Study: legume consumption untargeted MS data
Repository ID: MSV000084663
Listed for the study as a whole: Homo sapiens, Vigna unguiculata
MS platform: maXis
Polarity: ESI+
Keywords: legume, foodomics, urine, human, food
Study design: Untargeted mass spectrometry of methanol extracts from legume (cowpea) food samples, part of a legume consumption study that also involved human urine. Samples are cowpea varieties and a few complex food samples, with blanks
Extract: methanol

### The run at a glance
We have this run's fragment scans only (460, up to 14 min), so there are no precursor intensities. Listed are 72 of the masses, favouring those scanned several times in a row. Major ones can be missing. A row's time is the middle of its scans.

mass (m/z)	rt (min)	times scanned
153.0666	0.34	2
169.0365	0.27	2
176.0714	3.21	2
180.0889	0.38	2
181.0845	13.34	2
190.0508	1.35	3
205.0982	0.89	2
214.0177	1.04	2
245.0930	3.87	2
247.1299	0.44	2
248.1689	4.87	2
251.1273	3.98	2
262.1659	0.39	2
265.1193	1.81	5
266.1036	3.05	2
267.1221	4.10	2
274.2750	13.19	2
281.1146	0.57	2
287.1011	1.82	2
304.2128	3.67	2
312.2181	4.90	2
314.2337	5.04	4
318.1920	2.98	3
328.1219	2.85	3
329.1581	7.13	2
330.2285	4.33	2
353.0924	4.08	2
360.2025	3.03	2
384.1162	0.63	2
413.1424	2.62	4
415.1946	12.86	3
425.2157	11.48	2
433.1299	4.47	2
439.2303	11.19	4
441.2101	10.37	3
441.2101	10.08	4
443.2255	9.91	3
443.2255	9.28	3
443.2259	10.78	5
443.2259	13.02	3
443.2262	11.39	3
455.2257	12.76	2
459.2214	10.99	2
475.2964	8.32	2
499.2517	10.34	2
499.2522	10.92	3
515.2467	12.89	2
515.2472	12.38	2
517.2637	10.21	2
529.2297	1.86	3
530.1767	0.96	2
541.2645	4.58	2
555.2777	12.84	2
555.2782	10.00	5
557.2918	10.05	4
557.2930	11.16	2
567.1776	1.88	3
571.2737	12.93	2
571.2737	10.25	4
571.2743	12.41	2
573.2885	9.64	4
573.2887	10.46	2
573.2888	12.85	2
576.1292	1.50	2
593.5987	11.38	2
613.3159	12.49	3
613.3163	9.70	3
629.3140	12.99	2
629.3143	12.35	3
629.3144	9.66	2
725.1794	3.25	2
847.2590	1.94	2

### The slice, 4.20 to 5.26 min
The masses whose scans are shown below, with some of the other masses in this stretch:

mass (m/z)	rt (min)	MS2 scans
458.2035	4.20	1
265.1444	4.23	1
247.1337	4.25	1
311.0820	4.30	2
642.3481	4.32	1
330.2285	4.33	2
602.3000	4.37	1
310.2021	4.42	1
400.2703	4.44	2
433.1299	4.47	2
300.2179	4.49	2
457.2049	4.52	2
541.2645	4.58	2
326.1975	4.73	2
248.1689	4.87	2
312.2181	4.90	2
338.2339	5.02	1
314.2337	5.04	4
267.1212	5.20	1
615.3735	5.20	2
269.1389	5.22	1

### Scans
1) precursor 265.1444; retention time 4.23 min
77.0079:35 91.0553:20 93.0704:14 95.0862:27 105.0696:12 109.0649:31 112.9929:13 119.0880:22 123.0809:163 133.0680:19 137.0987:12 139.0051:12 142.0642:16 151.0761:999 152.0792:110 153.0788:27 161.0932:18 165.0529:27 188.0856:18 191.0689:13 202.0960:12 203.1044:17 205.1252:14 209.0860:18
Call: Tentative composition C15H21O4+. The call may need more than this one scan.
Peaks: m/z 151.0761 C9H11O2+
Candidates for C15H20O4 [M+H]+, with the chance of each: Gamma-CEHC, Cc1c(O)cc2c(c1C)OC(C)(CCC(=O)O)CC2, p=0.27; Cc1cc(O)c(C)c2c1OC(C)(CCC(=O)O)CC2, p=0.08; none of these, p=0.65

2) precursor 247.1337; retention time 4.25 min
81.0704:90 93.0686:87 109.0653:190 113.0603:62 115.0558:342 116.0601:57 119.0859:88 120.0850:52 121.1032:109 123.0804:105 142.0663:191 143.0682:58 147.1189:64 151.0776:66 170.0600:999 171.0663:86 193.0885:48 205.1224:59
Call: By mass alone: 119.0859 C9H11+, 115.0558 C9H7+, 81.0704 C6H9+.

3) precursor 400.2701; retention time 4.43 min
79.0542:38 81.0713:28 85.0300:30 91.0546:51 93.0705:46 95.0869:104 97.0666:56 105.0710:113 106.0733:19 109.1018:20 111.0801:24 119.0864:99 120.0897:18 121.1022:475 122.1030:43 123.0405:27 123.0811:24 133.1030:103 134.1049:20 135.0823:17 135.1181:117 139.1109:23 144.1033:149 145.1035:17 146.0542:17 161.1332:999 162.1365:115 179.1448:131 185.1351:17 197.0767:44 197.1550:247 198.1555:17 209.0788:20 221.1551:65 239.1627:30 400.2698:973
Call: Tentatively the lipid CAR 14:2;O2 (C21H37NO6, [M+H]+).
Peaks: m/z 91.0546 C7H7+; m/z 93.0705 C7H9+; m/z 95.0869 C7H11+; m/z 105.0710 C8H9+; m/z 119.0864 C9H11+; m/z 121.1022 C9H13+; m/z 135.1181 C10H15+; m/z 144.1033 C7H14NO2+; m/z 161.1332 C12H17+; m/z 179.1448 C12H19O+; m/z 197.1550 C12H21O2+; m/z 221.1551 C14H21O2+; m/z 400.2698 C21H38NO6+ (precursor)

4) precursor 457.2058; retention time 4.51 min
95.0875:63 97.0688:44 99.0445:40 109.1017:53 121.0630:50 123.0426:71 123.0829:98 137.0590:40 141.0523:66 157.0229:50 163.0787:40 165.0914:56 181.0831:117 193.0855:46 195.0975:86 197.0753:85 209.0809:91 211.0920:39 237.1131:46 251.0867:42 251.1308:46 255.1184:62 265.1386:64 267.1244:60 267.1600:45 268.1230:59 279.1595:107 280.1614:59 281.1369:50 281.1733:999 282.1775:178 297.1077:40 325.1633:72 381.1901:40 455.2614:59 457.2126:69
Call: Mass differences fit C6H8O6 to 281.1733. By mass alone: 109.1017 C8H13+.

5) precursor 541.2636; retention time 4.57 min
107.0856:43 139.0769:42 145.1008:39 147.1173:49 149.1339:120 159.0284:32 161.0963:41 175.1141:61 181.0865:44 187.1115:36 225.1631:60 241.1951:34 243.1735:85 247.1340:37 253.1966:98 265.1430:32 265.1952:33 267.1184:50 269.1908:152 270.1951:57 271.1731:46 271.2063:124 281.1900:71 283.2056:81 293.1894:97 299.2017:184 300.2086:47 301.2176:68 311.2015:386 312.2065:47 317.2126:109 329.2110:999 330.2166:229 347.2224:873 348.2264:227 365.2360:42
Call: The ion is C27H41O11+. Likely class: Steroids and steroid derivatives.
Peaks: m/z 107.0856 C8H11+; m/z 139.0769 C8H11O2+; m/z 147.1173 C11H15+; m/z 149.1339 C11H17+; m/z 161.0963 C11H13O+; m/z 181.0865 C10H13O3+; m/z 253.1966 C19H25+; m/z 267.1184 C21H15+; m/z 269.1908 C19H25O+; m/z 271.2063 C19H27O+; m/z 299.2017 C20H27O2+; m/z 301.2176 C20H29O2+; m/z 311.2015 C21H27O2+; m/z 317.2126 C20H29O3+; m/z 347.2224 C21H31O4+; m/z 365.2360 C21H33O5+

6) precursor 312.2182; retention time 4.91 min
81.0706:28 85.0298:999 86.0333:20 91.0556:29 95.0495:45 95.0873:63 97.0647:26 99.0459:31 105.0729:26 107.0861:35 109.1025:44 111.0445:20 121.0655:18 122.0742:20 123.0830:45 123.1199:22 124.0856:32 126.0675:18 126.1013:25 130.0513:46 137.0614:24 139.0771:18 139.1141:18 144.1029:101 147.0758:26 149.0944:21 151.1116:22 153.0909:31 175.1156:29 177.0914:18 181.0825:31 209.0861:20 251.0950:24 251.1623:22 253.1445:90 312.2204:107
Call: Lipid: CAR 10:2 (C17H29NO4, [M+H]+). The chain is known only by its carbons and double bonds.
Peaks: m/z 85.0298 C4H5O2+; m/z 95.0495 C6H7O+; m/z 109.1025 C8H13+; m/z 130.0513 C5H8NO3+; m/z 144.1029 C7H14NO2+; m/z 253.1445 C14H21O4+; m/z 312.2204 C17H30NO4+ (precursor)

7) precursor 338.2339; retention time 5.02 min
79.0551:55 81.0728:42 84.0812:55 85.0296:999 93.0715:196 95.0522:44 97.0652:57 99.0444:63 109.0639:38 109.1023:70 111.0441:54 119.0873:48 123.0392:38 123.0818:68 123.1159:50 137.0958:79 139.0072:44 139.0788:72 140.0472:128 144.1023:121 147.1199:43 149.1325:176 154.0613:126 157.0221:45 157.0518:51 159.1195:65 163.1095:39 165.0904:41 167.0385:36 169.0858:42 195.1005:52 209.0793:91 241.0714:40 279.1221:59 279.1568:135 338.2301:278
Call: Tentative composition C19H32NO4+.
Peaks: m/z 79.0551 C6H7+; m/z 84.0812 C5H10N+; m/z 85.0296 C4H5O2+; m/z 97.0652 C6H9O+; m/z 99.0444 C5H7O2+; m/z 109.1023 C8H13+; m/z 111.0441 C6H7O2+; m/z 140.0472 C7H8O3+•; m/z 144.1023 C7H14NO2+; m/z 149.1325 C11H17+

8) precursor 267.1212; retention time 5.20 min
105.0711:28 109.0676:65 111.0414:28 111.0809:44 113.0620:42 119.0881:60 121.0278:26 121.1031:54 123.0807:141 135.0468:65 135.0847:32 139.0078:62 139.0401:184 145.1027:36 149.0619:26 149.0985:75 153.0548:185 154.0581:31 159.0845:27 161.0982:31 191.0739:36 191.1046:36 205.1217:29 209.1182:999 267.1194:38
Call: Tentative composition C12H20NaO5+. The call may need more than this one scan.
Peaks: m/z 111.0809 C7H11O+; m/z 139.0401 C7H7O3+; m/z 153.0548 C8H9O3+; m/z 209.1182 C12H17O3+; m/z 267.1194 C12H20NaO5+ (precursor)

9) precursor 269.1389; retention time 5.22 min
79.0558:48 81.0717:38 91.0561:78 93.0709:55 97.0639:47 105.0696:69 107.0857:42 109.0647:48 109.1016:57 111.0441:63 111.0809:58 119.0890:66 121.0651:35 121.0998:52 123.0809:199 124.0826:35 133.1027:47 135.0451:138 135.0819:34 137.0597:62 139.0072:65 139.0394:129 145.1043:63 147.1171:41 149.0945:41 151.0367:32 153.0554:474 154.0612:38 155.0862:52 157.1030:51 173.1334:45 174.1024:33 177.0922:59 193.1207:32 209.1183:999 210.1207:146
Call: Tentative composition C14H21O5+. This ion alone may not settle the call.
Peaks: m/z 93.0709 C7H9+; m/z 105.0696 C8H9+; m/z 107.0857 C8H11+; m/z 109.0647 C7H9O+; m/z 109.1016 C8H13+; m/z 111.0441 C6H7O2+; m/z 111.0809 C7H11O+; m/z 133.1027 C10H13+; m/z 135.0451 C8H7O2+; m/z 139.0394 C7H7O3+; m/z 147.1171 C11H15+; m/z 153.0554 C8H9O3+; m/z 155.0862 C12H11+; m/z 157.1030 C12H13+; m/z 173.1334 C13H17+; m/z 177.0922 C11H13O2+; m/z 209.1183 C12H17O3+

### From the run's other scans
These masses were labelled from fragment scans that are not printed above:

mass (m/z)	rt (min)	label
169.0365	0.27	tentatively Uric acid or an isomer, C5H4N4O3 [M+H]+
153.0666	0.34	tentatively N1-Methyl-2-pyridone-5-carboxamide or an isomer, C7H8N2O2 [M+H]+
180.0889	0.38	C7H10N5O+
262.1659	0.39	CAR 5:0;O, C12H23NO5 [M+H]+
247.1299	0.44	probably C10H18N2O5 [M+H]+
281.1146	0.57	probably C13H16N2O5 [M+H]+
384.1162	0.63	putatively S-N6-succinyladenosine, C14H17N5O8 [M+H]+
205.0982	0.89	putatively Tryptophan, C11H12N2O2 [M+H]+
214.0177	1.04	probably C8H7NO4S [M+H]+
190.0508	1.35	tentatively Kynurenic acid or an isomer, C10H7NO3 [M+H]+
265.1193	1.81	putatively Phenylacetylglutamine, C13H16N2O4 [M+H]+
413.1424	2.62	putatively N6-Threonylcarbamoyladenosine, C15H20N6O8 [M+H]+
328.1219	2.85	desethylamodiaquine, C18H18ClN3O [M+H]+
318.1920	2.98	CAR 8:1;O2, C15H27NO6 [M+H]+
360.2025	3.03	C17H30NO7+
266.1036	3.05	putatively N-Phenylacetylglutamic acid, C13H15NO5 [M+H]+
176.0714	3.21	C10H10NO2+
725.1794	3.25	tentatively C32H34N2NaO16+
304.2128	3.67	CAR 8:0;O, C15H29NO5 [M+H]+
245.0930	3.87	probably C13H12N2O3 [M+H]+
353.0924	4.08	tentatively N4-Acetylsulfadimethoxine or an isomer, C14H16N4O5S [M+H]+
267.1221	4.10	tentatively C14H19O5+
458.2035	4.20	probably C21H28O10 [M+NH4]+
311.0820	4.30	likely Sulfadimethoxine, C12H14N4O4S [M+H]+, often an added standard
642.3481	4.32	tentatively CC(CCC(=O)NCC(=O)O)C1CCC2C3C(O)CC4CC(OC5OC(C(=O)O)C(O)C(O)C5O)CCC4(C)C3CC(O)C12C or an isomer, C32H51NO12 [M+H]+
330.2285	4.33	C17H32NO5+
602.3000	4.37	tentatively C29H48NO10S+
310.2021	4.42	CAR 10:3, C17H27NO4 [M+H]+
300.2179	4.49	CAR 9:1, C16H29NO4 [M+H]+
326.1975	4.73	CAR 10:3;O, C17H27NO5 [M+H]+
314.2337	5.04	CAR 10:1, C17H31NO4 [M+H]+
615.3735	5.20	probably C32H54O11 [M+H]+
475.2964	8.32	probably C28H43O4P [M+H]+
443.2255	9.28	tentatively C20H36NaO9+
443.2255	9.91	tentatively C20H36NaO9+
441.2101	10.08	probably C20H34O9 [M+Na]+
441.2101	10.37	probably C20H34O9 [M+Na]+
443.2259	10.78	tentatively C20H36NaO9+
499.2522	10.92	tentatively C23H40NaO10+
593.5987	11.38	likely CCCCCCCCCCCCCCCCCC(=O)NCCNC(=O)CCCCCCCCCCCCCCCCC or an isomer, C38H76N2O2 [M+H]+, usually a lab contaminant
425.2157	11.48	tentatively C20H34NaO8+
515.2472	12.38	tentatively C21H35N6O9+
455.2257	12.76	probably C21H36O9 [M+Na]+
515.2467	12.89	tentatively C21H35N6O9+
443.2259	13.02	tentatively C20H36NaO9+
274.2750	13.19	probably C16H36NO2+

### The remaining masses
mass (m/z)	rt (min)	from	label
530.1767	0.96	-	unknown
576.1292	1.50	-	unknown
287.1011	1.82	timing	probably [M+Na]+ of the molecule that gives 265.1193 (putatively Phenylacetylglutamine)
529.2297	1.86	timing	probably [2M+H]+ of the molecule that gives 265.1193 (putatively Phenylacetylglutamine)
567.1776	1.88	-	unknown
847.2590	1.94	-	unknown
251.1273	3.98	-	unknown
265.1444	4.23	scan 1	tentatively C15H21O4+
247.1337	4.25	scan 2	unknown
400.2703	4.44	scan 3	tentatively CAR 14:2;O2, C21H37NO6 [M+H]+
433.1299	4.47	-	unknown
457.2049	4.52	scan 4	unknown
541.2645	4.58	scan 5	C27H41O11+
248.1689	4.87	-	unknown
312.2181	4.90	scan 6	CAR 10:2, C17H29NO4 [M+H]+
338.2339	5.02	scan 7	tentatively C19H32NO4+
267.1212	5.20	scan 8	tentatively C12H20NaO5+
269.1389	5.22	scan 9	tentatively C14H21O5+
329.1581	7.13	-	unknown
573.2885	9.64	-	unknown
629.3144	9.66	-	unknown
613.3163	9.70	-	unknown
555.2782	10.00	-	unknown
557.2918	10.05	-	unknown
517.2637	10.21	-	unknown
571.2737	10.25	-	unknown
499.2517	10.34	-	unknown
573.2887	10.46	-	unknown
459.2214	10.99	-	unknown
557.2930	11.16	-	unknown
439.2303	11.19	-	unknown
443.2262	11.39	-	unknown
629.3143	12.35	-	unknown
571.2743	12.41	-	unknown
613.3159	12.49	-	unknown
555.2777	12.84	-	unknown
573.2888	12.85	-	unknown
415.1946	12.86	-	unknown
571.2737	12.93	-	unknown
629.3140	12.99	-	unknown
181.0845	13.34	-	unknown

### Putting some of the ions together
- At 1.81 min, 3 masses probably come from one molecule, putatively Phenylacetylglutamine (C13H16N2O4): 265.1193 [M+H]+, 287.1011 [M+Na]+ and 529.2297 [2M+H]+.